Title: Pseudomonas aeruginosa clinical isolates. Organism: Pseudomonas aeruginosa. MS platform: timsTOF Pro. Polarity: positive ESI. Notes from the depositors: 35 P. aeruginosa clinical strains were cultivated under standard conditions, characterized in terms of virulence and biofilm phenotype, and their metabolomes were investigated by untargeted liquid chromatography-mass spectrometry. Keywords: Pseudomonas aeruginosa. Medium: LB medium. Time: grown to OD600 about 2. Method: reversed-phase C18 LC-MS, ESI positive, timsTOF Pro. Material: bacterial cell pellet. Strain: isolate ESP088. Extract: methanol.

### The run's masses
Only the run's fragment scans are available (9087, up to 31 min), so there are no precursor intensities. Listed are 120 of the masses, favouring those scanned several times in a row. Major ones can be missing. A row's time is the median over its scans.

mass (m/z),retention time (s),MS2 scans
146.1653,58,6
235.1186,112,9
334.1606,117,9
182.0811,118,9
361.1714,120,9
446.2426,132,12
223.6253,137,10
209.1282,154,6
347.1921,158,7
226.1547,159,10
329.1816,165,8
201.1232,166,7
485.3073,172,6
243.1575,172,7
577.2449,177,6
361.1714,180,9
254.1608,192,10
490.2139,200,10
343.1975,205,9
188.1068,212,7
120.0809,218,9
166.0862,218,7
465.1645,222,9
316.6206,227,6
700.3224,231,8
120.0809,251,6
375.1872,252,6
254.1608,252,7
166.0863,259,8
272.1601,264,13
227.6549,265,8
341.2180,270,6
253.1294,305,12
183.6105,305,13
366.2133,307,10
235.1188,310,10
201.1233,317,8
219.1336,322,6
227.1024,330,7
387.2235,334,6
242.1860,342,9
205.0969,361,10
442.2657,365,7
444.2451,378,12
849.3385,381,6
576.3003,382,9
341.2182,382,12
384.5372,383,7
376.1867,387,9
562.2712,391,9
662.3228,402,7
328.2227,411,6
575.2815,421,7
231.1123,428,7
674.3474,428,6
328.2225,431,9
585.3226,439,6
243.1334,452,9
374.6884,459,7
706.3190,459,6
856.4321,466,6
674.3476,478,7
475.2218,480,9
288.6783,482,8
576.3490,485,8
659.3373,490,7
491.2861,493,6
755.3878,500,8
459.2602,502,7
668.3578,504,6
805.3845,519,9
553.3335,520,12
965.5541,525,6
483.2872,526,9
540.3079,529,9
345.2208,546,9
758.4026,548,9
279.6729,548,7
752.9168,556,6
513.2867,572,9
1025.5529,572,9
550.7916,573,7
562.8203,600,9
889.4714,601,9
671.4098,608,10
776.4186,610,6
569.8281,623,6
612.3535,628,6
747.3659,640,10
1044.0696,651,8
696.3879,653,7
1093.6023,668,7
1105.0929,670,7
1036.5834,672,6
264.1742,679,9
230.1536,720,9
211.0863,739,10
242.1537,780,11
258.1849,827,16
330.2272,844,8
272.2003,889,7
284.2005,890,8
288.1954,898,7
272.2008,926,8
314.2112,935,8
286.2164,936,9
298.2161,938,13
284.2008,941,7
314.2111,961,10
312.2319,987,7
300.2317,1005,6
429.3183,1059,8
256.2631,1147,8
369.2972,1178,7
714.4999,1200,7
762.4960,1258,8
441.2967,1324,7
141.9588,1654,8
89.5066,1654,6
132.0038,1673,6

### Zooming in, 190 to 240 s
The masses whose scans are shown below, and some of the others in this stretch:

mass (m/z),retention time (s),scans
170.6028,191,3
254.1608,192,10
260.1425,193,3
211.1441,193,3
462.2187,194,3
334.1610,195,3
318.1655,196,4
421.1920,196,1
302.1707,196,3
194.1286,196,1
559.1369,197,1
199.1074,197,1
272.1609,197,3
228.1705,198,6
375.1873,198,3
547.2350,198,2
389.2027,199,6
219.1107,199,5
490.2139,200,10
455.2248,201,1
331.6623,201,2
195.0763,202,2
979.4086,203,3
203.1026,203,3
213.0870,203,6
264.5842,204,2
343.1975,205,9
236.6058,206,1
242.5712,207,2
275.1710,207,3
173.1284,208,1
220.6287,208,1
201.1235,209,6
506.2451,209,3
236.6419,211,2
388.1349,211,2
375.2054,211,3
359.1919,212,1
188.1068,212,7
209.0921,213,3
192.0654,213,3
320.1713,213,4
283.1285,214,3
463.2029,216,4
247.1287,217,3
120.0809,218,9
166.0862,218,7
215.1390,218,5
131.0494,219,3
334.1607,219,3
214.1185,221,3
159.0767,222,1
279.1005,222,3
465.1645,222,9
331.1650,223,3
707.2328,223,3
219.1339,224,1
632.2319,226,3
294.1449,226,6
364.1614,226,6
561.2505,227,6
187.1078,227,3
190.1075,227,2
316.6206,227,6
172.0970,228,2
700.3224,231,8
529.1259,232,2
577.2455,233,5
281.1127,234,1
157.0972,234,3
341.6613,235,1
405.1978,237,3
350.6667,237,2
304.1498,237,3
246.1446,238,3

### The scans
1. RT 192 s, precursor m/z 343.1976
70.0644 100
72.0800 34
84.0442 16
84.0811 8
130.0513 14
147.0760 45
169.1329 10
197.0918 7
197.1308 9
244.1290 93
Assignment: [M+H]+ of C15H26N4O5; a weak lead is Val-Pro-Gln, CC(C)C(N)C(=O)N1CCCC1C(=O)NC(CCC(N)=O)C(=O)O or something close to it. Confidence 0.59. Class: Carboxylic acids and derivatives.
Peak formulas, by exact mass: 70.0644 C4H8N+; 72.0800 C4H10N+; 84.0442 C4H6NO+; 84.0811 C5H10N+; 147.0760 C5H11N2O3+; 169.1329 C9H17N2O+; 197.0918 C9H13N2O3+; 244.1290 C10H18N3O4+ loss of C5H9NO

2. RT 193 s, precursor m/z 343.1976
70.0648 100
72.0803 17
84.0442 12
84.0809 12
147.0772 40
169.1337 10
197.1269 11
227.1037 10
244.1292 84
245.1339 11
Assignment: [M+H]+ of C15H26N4O5; a weak lead is Val-Pro-Gln, CC(C)C(N)C(=O)N1CCCC1C(=O)NC(CCC(N)=O)C(=O)O or something close to it. Confidence 0.59. Class: Carboxylic acids and derivatives.
Peak formulas, by exact mass: 70.0648 C4H8N+; 72.0803 C4H10N+; 84.0442 C4H6NO+; 84.0809 C5H10N+; 147.0772 C5H11N2O3+; 169.1337 C9H17N2O+; 227.1037 C10H15N2O4+; 244.1292 C10H18N3O4+ loss of C5H9NO

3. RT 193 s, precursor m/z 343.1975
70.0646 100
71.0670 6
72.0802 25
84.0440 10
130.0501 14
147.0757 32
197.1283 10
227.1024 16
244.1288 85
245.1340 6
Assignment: [M+H]+ of C15H26N4O5; a weak lead is Val-Pro-Gln, CC(C)C(N)C(=O)N1CCCC1C(=O)NC(CCC(N)=O)C(=O)O or something close to it. Confidence 0.59. Class: Carboxylic acids and derivatives.
Peak formulas, by exact mass: 70.0646 C4H8N+; 72.0802 C4H10N+; 84.0440 C4H6NO+; 130.0501 C5H8NO3+; 147.0757 C5H11N2O3+; 197.1283 C10H17N2O2+; 227.1024 C10H15N2O4+; 244.1288 C10H18N3O4+ loss of C5H9NO

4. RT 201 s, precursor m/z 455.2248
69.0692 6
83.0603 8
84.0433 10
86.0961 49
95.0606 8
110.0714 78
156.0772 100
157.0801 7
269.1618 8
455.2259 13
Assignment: Likely formula C19H30N6O7 ([M+H]+, ion C19H31N6O7+). Confidence 0.95. Class: Polypeptides.
Peak formulas, by exact mass: 69.0692 C5H9+; 83.0603 C4H7N2+; 86.0961 C5H12N+; 95.0606 C5H7N2+; 110.0714 C5H8N3+; 156.0772 C6H10N3O2+; 269.1618 C12H21N4O3+; 455.2259 precursor
Candidates for C19H30N6O7 [M+H]+, with the chance of each: CCC(C)C(NC(=O)CNC(=O)C(N)CCC(=O)O)C(=O)NC(Cc1cnc[nH]1)C(=O)O (in silico) (0.12); CC(C)CC(NC(=O)CNC(=O)C(N)CCC(=O)O)C(=O)NC(Cc1cnc[nH]1)C(=O)O (in silico) (0.04); other (0.84)

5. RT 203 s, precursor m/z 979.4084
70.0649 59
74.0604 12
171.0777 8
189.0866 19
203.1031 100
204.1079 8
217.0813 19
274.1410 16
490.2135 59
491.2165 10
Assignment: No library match. No formula scored well. Low-mass fragments fit 74.0604 C3H8NO+, 70.0649 C4H8N+.

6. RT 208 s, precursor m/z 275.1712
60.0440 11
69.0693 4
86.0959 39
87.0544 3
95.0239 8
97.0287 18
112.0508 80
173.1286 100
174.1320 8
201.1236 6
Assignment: Likely formula C11H22N4O4 ([M+H]+, ion C11H23N4O4+). Confidence 0.99. Class: Carboxylic acids and derivatives.
Peak formulas, by exact mass: 60.0440 C2H6NO+; 69.0693 C5H9+; 86.0959 C5H12N+; 95.0239 C4H3N2O+; 97.0287 C5H5O2+; 112.0508 C4H6N3O+; 173.1286 C8H17N2O2+; 201.1236 C9H17N2O3+ loss of C2H6N2O
Candidates for C11H22N4O4 [M+H]+, with the chance of each: CC(C)CC(NC(=O)C(N)CO)C(=O)NCC(N)=O (0.16); CCC(C)C(NC(=O)C(N)CO)C(=O)NCC(N)=O (in silico) (0.16); other (0.68)

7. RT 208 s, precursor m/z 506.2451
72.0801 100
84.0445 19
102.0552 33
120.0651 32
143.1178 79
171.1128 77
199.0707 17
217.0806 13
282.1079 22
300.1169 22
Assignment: Likely formula C20H35N5O10 ([M+H]+, ion C20H36N5O10+). Confidence 0.98. Class: Carboxylic acids and derivatives.
Peak formulas, by exact mass: 72.0801 C4H10N+; 84.0445 C4H6NO+; 102.0552 C4H8NO2+; 120.0651 C4H10NO3+; 143.1178 C7H15N2O+; 171.1128 C8H15N2O2+; 199.0707 C8H11N2O4+; 217.0806 C6H11N5O4+•; 282.1079 C12H16N3O5+
Candidates for C20H35N5O10 [M+H]+, with the chance of each: CC(N)C(=O)NC(C(=O)NC(CCC(=O)O)C(=O)NC(CO)C(=O)NC(C(=O)O)C(C)O)C(C)C (in silico) (0.14); other (0.86)

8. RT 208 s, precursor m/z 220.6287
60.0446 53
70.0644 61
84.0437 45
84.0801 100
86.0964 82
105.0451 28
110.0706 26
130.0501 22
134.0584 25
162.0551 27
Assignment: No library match. No formula scored well.

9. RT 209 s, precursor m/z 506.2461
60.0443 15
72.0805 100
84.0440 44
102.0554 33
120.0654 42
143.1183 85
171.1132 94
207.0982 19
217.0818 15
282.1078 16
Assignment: Likely formula C20H35N5O10 ([M+H]+, ion C20H36N5O10+). Confidence 0.98. Class: Carboxylic acids and derivatives.
Peak formulas, by exact mass: 60.0443 C2H6NO+; 72.0805 C4H10N+; 84.0440 C4H6NO+; 102.0554 C4H8NO2+; 120.0654 C4H10NO3+; 143.1183 C7H15N2O+; 171.1132 C8H15N2O2+; 207.0982 C7H15N2O5+; 217.0818 C8H13N2O5+; 282.1078 C12H16N3O5+
Candidates for C20H35N5O10 [M+H]+, with the chance of each: CC(N)C(=O)NC(C(=O)NC(CCC(=O)O)C(=O)NC(CO)C(=O)NC(C(=O)O)C(C)O)C(C)C (in silico) (0.14); other (0.86)

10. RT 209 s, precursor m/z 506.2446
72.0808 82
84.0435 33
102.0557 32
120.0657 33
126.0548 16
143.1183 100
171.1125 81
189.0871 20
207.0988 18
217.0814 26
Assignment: Likely formula C20H35N5O10 ([M+H]+, ion C20H36N5O10+). Confidence 0.99. Class: Carboxylic acids and derivatives.
Peak formulas, by exact mass: 72.0808 C4H10N+; 102.0557 C4H8NO2+; 120.0657 C4H10NO3+; 126.0548 C6H8NO2+; 143.1183 C7H15N2O+; 171.1125 C8H15N2O2+; 189.0871 C7H13N2O4+; 217.0814 C8H13N2O5+
Candidates for C20H35N5O10 [M+H]+, with the chance of each: CC(N)C(=O)NC(C(=O)NC(CCC(=O)O)C(=O)NC(CO)C(=O)NC(C(=O)O)C(C)O)C(C)C (in silico) (0.14); other (0.86)

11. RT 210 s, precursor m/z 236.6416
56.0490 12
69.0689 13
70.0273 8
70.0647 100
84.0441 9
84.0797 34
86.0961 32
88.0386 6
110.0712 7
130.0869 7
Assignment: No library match. No formula scored well.

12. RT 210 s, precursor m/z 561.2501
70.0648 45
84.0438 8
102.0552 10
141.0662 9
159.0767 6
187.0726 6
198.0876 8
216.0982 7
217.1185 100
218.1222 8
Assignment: Likely formula C22H36N6O11 ([M+H]+, ion C22H37N6O11+). Confidence 0.98. Class: Polypeptides.
Peak formulas, by exact mass: 70.0648 C4H8N+; 84.0438 C4H6NO+; 102.0552 C4H8NO2+; 141.0662 C6H9N2O2+; 159.0767 C6H11N2O3+; 187.0726 C8H7N6+; 198.0876 C8H12N3O3+; 216.0982 C8H14N3O4+; 217.1185 C9H17N2O4+

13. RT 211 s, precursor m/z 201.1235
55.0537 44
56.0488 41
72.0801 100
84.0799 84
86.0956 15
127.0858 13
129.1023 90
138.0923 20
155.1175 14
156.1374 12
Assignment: Ion formula C9H17N2O3+; adduct and structure open. Confidence 0.99.
Peak formulas, by exact mass: 55.0537 C4H7+; 56.0488 C3H6N+; 72.0801 C4H10N+; 84.0799 C5H10N+; 86.0956 C5H12N+; 127.0858 C6H11N2O+ loss of C3H6O2; 129.1023 C6H13N2O+ loss of C3H4O2; 138.0923 C8H12NO+ loss of CH5NO2; 155.1175 C8H15N2O+ loss of CH2O2

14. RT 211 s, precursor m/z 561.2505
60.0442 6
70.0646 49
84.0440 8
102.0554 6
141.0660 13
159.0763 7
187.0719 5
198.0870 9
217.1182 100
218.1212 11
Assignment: Likely formula C22H36N6O11 ([M+H]+, ion C22H37N6O11+). Confidence 0.99. Class: Polypeptides.
Peak formulas, by exact mass: 60.0442 C2H6NO+; 70.0646 C4H8N+; 84.0440 C4H6NO+; 102.0554 C4H8NO2+; 141.0660 C6H9N2O2+; 159.0763 C6H11N2O3+; 198.0870 C8H12N3O3+; 217.1182 C9H17N2O4+

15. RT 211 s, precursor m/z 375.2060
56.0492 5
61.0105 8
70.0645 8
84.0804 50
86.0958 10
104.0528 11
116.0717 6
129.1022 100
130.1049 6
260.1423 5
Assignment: Likely formula C16H30N4O4S ([M+H]+, ion C16H31N4O4S+). Confidence 0.96. Class: Carboxylic acids and derivatives.
Peak formulas, by exact mass: 56.0492 C3H6N+; 61.0105 C2H5S+; 70.0645 C4H8N+; 84.0804 C5H10N+; 86.0958 C5H12N+; 104.0528 C4H10NS+; 129.1022 C6H13N2O+; 260.1423 C11H22N3O2S+
Candidates for C16H30N4O4S [M+H]+, with the chance of each: Met-Lys-Pro, CSCCC(N)C(=O)NC(CCCCN)C(=O)N1CCCC1C(=O)O (0.47); Lys-Met-Pro, CSCCC(NC(=O)C(N)CCCCN)C(=O)N1CCCC1C(=O)O (0.04); other (0.49)

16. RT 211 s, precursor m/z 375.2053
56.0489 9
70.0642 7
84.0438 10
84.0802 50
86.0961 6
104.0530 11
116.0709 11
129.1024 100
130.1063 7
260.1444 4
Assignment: Likely formula C16H30N4O4S ([M+H]+, ion C16H31N4O4S+). Confidence 0.96. Class: Carboxylic acids and derivatives.
Peak formulas, by exact mass: 56.0489 C3H6N+; 70.0642 C4H8N+; 84.0438 C4H6NO+; 84.0802 C5H10N+; 86.0961 C5H12N+; 104.0530 C4H10NS+; 116.0709 C5H10NO2+; 129.1024 C6H13N2O+
Candidates for C16H30N4O4S [M+H]+, with the chance of each: Met-Lys-Pro, CSCCC(N)C(=O)NC(CCCCN)C(=O)N1CCCC1C(=O)O (0.47); Lys-Met-Pro, CSCCC(NC(=O)C(N)CCCCN)C(=O)N1CCCC1C(=O)O (0.04); other (0.49)

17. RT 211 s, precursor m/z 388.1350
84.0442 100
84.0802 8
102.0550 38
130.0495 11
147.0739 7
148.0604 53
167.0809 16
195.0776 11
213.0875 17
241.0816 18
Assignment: Likely formula C15H21N3O9 ([M+H]+, ion C15H22N3O9+). Confidence 0.90.
Peak formulas, by exact mass: 84.0442 C4H6NO+; 84.0802 C5H10N+; 102.0550 C4H8NO2+; 130.0495 C5H8NO3+; 148.0604 C5H10NO4+; 167.0809 C8H11N2O2+; 213.0875 C9H13N2O4+; 241.0816 C10H13N2O5+
Candidates, with the chance of each: O=C(O)CCC(NC(=O)C(CCC(=O)O)NC(=O)C1CCC(=O)N1)C(=O)O as [M+H]+ (in silico) (0.15); H-Glu-Glu-Glu-OH, NC(CCC(=O)O)C(=O)NC(CCC(=O)O)C(=O)NC(CCC(=O)O)C(=O)O as [M+H-H2O]+ (0.11); other (0.74)

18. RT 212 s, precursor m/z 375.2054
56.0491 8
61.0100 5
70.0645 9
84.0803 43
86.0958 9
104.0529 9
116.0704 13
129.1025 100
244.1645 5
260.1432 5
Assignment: Likely formula C16H30N4O4S ([M+H]+, ion C16H31N4O4S+). Confidence 0.96. Class: Carboxylic acids and derivatives.
Peak formulas, by exact mass: 56.0491 C3H6N+; 61.0100 C2H5S+; 70.0645 C4H8N+; 84.0803 C5H10N+; 86.0958 C5H12N+; 104.0529 C4H10NS+; 116.0704 C5H10NO2+; 129.1025 C6H13N2O+; 244.1645 C11H22N3O3+; 260.1432 C11H22N3O2S+
Candidates for C16H30N4O4S [M+H]+, with the chance of each: Met-Lys-Pro, CSCCC(N)C(=O)NC(CCCCN)C(=O)N1CCCC1C(=O)O (0.47); Lys-Met-Pro, CSCCC(NC(=O)C(N)CCCCN)C(=O)N1CCCC1C(=O)O (0.04); other (0.49)

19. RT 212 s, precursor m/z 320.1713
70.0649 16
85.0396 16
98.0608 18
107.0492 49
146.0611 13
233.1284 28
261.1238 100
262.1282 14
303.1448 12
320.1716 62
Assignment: Likely formula C15H21N5O3 ([M+H]+, ion C15H22N5O3+). Confidence 0.95.
Peak formulas, by exact mass: 70.0649 C4H8N+; 85.0396 C3H5N2O+; 98.0608 C5H8NO+; 107.0492 C7H7O+; 146.0611 C9H8NO+; 233.1284 C13H17N2O2+ loss of C2H5N3O; 261.1238 C14H17N2O3+ loss of CH5N3; 303.1448 C15H19N4O3+ loss of NH3; 320.1716 precursor
Candidates for C15H21N5O3 [M+H]+, with the chance of each: N=C(N)NCCCC1NC(=O)C(Cc2ccc(O)cc2)NC1=O (0.50); other (0.50)

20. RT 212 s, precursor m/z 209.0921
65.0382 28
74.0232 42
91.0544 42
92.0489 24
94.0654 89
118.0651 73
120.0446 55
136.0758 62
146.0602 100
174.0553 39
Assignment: Putatively Kynurenine (C10H12N2O3, [M+H]+): Nc1ccccc1C(=O)CC(N)C(=O)O. Compound class: Organic oxygen compounds > Organooxygen compounds.
Peak formulas, by exact mass: 65.0382 C5H5+; 74.0232 C2H4NO2+; 91.0544 C7H7+; 92.0489 C6H6N+ (piece *c1ccccc1N); 94.0654 C6H8N+ (piece *c1ccccc1N); 118.0651 C8H8N+ loss of C2H5NO3; 120.0446 C7H6NO+ (piece *C(=O)c1ccccc1N); 136.0758 C8H10NO+ (piece *CC(=O)c1ccccc1N); 146.0602 C9H8NO+ loss of CH5NO2; 174.0553 C10H8NO2+ loss of H2O + NH3

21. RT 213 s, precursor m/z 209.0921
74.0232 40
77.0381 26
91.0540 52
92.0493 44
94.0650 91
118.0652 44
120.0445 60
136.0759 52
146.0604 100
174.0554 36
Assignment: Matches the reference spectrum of Kynurenine. Formula C10H12N2O3, ion [M+H]+, structure Nc1ccccc1C(=O)CC(N)C(=O)O. (Organic oxygen compounds > Organooxygen compounds).
Peak formulas, by exact mass: 74.0232 C2H4NO2+; 77.0381 C6H5+ phenyl; 91.0540 C7H7+; 92.0493 C6H6N+ (piece *c1ccccc1N); 94.0650 C6H8N+ (piece *c1ccccc1N); 118.0652 C8H8N+ loss of C2H5NO3; 120.0445 C7H6NO+ (piece *C(=O)c1ccccc1N); 136.0759 C8H10NO+ (piece *CC(=O)c1ccccc1N); 146.0604 C9H8NO+ loss of CH5NO2; 174.0554 C10H8NO2+ loss of H2O + NH3

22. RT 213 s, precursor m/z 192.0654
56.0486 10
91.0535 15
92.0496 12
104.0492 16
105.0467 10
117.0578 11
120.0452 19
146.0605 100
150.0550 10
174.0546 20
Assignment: Appears at about the same time as scan 20, and the two masses fit one molecule, C10H12N2O3, as [M+H]+ there and [M+H-NH3]+ here. That would make the ion C10H10NO3+.
Peak formulas, by exact mass: 56.0486 C3H6N+; 91.0535 C7H7+; 92.0496 C6H6N+; 104.0492 C7H6N+ loss of C3H4O3; 117.0578 C8H7N+•; 120.0452 C7H6NO+ loss of C3H4O2; 146.0605 C9H8NO+ loss of CH2O2; 150.0550 C8H8NO2+ loss of C2H2O; 174.0546 C10H8NO2+ loss of H2O
Candidates for C10H9NO3 [M+H]+, with the chance of each: 4-(4-aminophenyl)-4-oxobut-2-enoic acid, Nc1ccc(C(=O)C=CC(=O)O)cc1 (0.04); 4-anilino-4-oxobut-2-enoic acid, O=C(O)C=CC(=O)Nc1ccccc1 (0.04); Kynurenine Yellow, O=C1CC(C(=O)O)Nc2ccccc21 (0.04); other (0.88)

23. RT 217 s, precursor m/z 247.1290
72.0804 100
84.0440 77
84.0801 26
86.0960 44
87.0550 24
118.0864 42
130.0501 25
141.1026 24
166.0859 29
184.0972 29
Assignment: Likely formula C10H18N2O5 ([M+H]+, ion C10H19N2O5+). Confidence 0.95. Class: Carboxylic acids and derivatives.
Peak formulas, by exact mass: 72.0804 C4H10N+; 84.0440 C4H6NO+; 84.0801 C5H10N+; 86.0960 C5H12N+; 87.0550 C3H7N2O+; 118.0864 C5H12NO2+; 130.0501 C5H8NO3+; 141.1026 C7H13N2O+; 166.0859 C9H12NO2+; 184.0972 C9H14NO3+ loss of CH5NO2
Candidates for C10H18N2O5 [M+H]+, with the chance of each: gamma-glutamylvaline, CC(C)C(NC(=O)CCC(N)C(=O)O)C(=O)O (0.25); H-glu-val-oh, CC(C)C(NC(=O)C(N)CCC(=O)O)C(=O)O (0.07); Asp-Ile, CCC(C)C(NC(=O)C(N)CC(=O)O)C(=O)O (0.05); 2-amino-5-[[(1S)-1-carboxybutyl]amino]-5-oxopentanoic acid, CCCC(NC(=O)CCC(N)C(=O)O)C(=O)O (0.04); other (0.59)

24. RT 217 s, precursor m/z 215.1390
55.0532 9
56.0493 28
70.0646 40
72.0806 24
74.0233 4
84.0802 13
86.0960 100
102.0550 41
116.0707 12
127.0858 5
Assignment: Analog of Leu-Glu (CC(C)CC(N)C(=O)NC(CCC(=O)O)C(=O)O); mass difference -46.0055, -CH2O2. (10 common, 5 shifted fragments) That gives C10H18N2O3 ([M+H]+). The scaffold is a hypothesis.
Peak formulas, by exact mass: 56.0493 C3H6N+; 70.0646 C4H8N+; 72.0806 C4H10N+; 84.0802 C5H10N+; 86.0960 C5H12N+; 102.0550 C4H8NO2+; 116.0707 C5H10NO2+ loss of C5H9NO

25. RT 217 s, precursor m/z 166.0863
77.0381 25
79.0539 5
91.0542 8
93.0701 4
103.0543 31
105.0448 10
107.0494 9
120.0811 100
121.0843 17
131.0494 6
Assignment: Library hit: Phenylalanine; C9H11NO2; [M+H]+; NC(Cc1ccccc1)C(=O)O. Compound class: Organic acids and derivatives > Carboxylic acids and derivatives.
Peak formulas, by exact mass: 77.0381 C6H5+ phenyl; 79.0539 C6H7+ (piece *c1ccccc1); 91.0542 C7H7+ benzyl/tropylium; 93.0701 C7H9+ (piece *Cc1ccccc1); 103.0543 C8H7+ loss of CH5NO2; 107.0494 C7H7O+ loss of C2H5NO; 120.0811 C8H10N+ phenylalanine immonium

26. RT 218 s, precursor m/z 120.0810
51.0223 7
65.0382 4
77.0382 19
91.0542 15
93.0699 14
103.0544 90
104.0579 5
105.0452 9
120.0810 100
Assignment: Ion formula C8H10N+; adduct and structure open. Possibly formed in the source. Confidence 1.00.
Peak formulas, by exact mass: 51.0223 C4H3+ loss of C4H7N; 65.0382 C5H5+ loss of C3H5N; 77.0382 C6H5+ loss of C2H5N; 91.0542 C7H7+ loss of CH3N; 93.0699 C7H9+ loss of HCN; 103.0544 C8H7+ loss of NH3; 120.0810 precursor

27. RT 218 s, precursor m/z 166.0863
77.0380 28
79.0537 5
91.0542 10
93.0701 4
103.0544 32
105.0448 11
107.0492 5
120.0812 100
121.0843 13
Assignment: Level 2: Phenylalanine | C9H11NO2 | [M+H]+ | NC(Cc1ccccc1)C(=O)O A positional isomer or stereoisomer could give the same spectrum. (Organic acids and derivatives > Carboxylic acids and derivatives).
Peak formulas, by exact mass: 77.0380 C6H5+ phenyl; 79.0537 C6H7+ (piece *c1ccccc1); 91.0542 C7H7+ benzyl/tropylium; 93.0701 C7H9+ (piece *Cc1ccccc1); 103.0544 C8H7+ loss of CH5NO2; 107.0492 C7H7O+ loss of C2H5NO; 120.0812 C8H10N+ phenylalanine immonium

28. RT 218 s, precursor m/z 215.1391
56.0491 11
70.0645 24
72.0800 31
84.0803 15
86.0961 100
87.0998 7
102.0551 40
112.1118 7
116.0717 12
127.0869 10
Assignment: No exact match. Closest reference: H-Leu-Ile-OH, CCC(C)C(NC(=O)C(N)CC(C)C)C(=O)O ([M+H]+ 245.1860), shifted by -30.0470 (-C2H6). 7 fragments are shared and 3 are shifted. Ion C10H19N2O3+, neutral C10H18N2O3. The scaffold is a hypothesis.
Peak formulas, by exact mass: 56.0491 C3H6N+; 70.0645 C4H8N+; 72.0800 C4H10N+; 84.0803 C5H10N+; 86.0961 C5H12N+; 102.0551 C4H8NO2+

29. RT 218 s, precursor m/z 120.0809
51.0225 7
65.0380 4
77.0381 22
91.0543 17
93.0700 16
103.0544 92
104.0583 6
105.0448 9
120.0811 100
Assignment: Ion formula C8H10N+; adduct and structure open. Possibly formed in the source. Confidence 1.00.
Peak formulas, by exact mass: 51.0225 C4H3+ loss of C4H7N; 65.0380 C5H5+ loss of C3H5N; 77.0381 C6H5+ loss of C2H5N; 91.0543 C7H7+ loss of CH3N; 93.0700 C7H9+ loss of HCN; 103.0544 C8H7+ loss of NH3; 120.0811 precursor

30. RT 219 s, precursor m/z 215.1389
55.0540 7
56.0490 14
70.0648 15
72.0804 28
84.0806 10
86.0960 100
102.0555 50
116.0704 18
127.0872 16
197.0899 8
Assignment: Level 3: related to the [M+H]+ ion of H-Leu-Ile-OH, CCC(C)C(NC(=O)C(N)CC(C)C)C(=O)O, with -C2H6 (-30.0470 Da). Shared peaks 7, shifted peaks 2. Ion C10H19N2O3+, neutral C10H18N2O3. Treat the relationship as a lead only.
Peak formulas, by exact mass: 55.0540 C4H7+; 56.0490 C3H6N+; 70.0648 C4H8N+; 72.0804 C4H10N+; 84.0806 C5H10N+; 86.0960 C5H12N+; 102.0555 C4H8NO2+; 116.0704 C5H10NO2+ loss of C5H9NO

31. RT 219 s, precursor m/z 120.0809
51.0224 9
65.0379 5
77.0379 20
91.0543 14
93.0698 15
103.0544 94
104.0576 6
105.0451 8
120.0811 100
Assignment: Ion formula C8H10N+; adduct and structure open. Possibly formed in the source. Confidence 1.00.
Peak formulas, by exact mass: 51.0224 C4H3+ loss of C4H7N; 65.0379 C5H5+ loss of C3H5N; 77.0379 C6H5+ loss of C2H5N; 91.0543 C7H7+ loss of CH3N; 93.0698 C7H9+ loss of HCN; 103.0544 C8H7+ loss of NH3; 120.0811 precursor

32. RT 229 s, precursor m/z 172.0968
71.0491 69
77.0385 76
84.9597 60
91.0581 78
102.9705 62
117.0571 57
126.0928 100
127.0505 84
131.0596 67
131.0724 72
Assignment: Ion formula C8H14NO3+; adduct and structure open. Much of the strong signal is not assigned to this ion.

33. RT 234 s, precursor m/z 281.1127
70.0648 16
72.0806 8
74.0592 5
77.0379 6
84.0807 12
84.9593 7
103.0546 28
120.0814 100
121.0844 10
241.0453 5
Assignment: Likely formula C13H16N2O5 ([M+H]+, ion C13H17N2O5+). Confidence 0.96. Class: Carboxylic acids and derivatives.
Peak formulas, by exact mass: 70.0648 C4H8N+; 72.0806 C4H10N+; 74.0592 C3H8NO+; 77.0379 C6H5+; 84.0807 C5H10N+; 103.0546 C8H7+; 120.0814 C8H10N+
Candidates for C13H16N2O5 [M+H]+, with the chance of each: H-phe-asp-oh, NC(Cc1ccccc1)C(=O)NC(CC(=O)O)C(=O)O (0.44); Asp-Phe, NC(CC(=O)O)C(=O)NC(Cc1ccccc1)C(=O)O (0.11); other (0.45)

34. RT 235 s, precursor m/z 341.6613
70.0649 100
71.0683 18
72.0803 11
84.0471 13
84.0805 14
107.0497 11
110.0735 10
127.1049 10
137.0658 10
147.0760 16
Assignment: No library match. No formula scored well. Low-mass fragments fit 107.0497 C7H7O+, 84.0805 C5H10N+, 72.0803 C4H10N+, 70.0649 C4H8N+.

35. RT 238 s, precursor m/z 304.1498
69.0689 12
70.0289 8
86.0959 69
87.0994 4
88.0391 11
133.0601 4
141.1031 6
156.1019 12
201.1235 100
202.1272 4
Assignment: Likely formula C12H21N3O6 ([M+H]+, ion C12H22N3O6+). Confidence 0.98. Class: Polypeptides.
Peak formulas, by exact mass: 70.0289 C3H4NO+; 86.0959 C5H12N+; 88.0391 C3H6NO2+; 133.0601 C4H9N2O3+; 141.1031 C7H13N2O+; 156.1019 C8H14NO2+; 201.1235 C9H17N2O3+
Candidates for C12H21N3O6 [M+H]+, with the chance of each: Asp-Ile-Gly, CCC(C)C(NC(=O)C(N)CC(=O)O)C(=O)NCC(=O)O (0.50); other (0.50)

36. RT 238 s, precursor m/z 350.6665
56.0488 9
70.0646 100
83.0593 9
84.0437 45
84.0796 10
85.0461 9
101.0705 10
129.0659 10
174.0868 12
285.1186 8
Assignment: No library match. No formula scored well. Low-mass fragments fit 129.0659 C5H9N2O2+, 101.0705 C4H9N2O+, 84.0437 C4H6NO+, 70.0646 C4H8N+, 56.0488 C3H6N+.

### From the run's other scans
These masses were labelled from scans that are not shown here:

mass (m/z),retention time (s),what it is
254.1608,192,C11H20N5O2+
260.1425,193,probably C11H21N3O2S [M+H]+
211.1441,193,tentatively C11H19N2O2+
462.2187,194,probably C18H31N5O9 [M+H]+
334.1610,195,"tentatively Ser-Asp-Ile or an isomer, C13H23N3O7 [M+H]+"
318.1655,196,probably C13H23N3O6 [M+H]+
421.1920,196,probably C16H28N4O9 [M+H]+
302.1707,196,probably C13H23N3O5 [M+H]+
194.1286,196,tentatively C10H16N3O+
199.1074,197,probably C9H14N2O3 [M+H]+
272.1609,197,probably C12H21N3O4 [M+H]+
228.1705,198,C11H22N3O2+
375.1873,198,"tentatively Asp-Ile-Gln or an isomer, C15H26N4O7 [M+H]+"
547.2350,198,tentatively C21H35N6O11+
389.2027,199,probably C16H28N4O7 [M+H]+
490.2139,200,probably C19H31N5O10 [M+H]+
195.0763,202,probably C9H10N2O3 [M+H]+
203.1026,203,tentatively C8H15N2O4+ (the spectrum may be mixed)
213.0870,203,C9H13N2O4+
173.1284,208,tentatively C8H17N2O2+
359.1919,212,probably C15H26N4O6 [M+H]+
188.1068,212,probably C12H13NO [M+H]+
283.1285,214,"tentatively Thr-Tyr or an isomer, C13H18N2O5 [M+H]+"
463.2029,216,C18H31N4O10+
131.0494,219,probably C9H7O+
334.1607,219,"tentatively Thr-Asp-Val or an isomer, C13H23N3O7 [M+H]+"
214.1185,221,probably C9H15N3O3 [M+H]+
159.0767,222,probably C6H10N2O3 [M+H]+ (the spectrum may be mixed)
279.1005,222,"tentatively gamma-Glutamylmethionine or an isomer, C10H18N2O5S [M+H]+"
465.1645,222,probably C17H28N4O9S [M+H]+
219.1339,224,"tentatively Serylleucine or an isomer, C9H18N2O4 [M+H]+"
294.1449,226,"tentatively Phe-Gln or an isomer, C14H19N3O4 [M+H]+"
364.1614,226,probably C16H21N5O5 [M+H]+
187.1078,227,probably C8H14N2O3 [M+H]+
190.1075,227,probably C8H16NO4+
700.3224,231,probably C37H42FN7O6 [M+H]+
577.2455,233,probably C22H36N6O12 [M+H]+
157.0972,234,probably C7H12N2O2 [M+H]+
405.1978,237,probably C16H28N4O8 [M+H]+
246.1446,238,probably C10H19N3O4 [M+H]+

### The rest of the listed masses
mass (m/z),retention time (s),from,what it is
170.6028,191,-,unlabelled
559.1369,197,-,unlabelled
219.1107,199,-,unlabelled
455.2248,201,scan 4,probably C19H30N6O7 [M+H]+
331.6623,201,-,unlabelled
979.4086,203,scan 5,unlabelled
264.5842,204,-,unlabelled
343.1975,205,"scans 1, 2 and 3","tentatively Val-Pro-Gln or an isomer, C15H26N4O5 [M+H]+"
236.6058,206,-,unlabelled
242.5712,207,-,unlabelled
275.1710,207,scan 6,probably C11H22N4O4 [M+H]+
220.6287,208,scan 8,unlabelled
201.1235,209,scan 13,C9H17N2O3+
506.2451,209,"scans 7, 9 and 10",probably C20H35N5O10 [M+H]+
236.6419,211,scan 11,unlabelled
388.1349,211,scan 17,probably C15H21N3O9 [M+H]+
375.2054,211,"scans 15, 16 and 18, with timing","probably C16H30N4O4S [M+H]+, though it may just be [2M+H]+ of the molecule that gives 188.1068 (C12H13NO)"
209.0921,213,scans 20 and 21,"putatively Kynurenine, C10H12N2O3 [M+H]+"
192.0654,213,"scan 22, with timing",probably [M+H-NH3]+ of the molecule that gives 209.0921 (putatively Kynurenine)
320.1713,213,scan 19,probably C15H21N5O3 [M+H]+
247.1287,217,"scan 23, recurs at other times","probably C10H18N2O5 [M+H]+ (perhaps background, or a peak's tail)"
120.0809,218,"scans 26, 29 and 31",C8H10N+
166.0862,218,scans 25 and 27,"putatively Phenylalanine, C9H11NO2 [M+H]+"
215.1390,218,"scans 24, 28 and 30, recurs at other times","probably C10H18N2O3 [M+H]+ (perhaps background, or a peak's tail)"
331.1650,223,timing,probably [2M+H]+ of the molecule that gives 166.0862 (putatively Phenylalanine)
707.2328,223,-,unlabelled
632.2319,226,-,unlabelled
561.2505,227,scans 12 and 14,probably C22H36N6O11 [M+H]+
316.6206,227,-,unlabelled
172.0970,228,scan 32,probably C8H14NO3+ (the spectrum may be mixed)
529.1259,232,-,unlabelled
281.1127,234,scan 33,probably C13H16N2O5 [M+H]+
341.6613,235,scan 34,unlabelled
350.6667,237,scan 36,unlabelled
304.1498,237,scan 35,probably C12H21N3O6 [M+H]+

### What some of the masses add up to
- At 213 s, 2 masses probably come from one molecule, putatively Kynurenine (C10H12N2O3): 209.0921 [M+H]+ and 192.0654 [M+H-NH3]+.
- At 218 s, 2 masses probably come from one molecule, putatively Phenylalanine (C9H11NO2): 166.0862 [M+H]+ and 331.1650 [2M+H]+.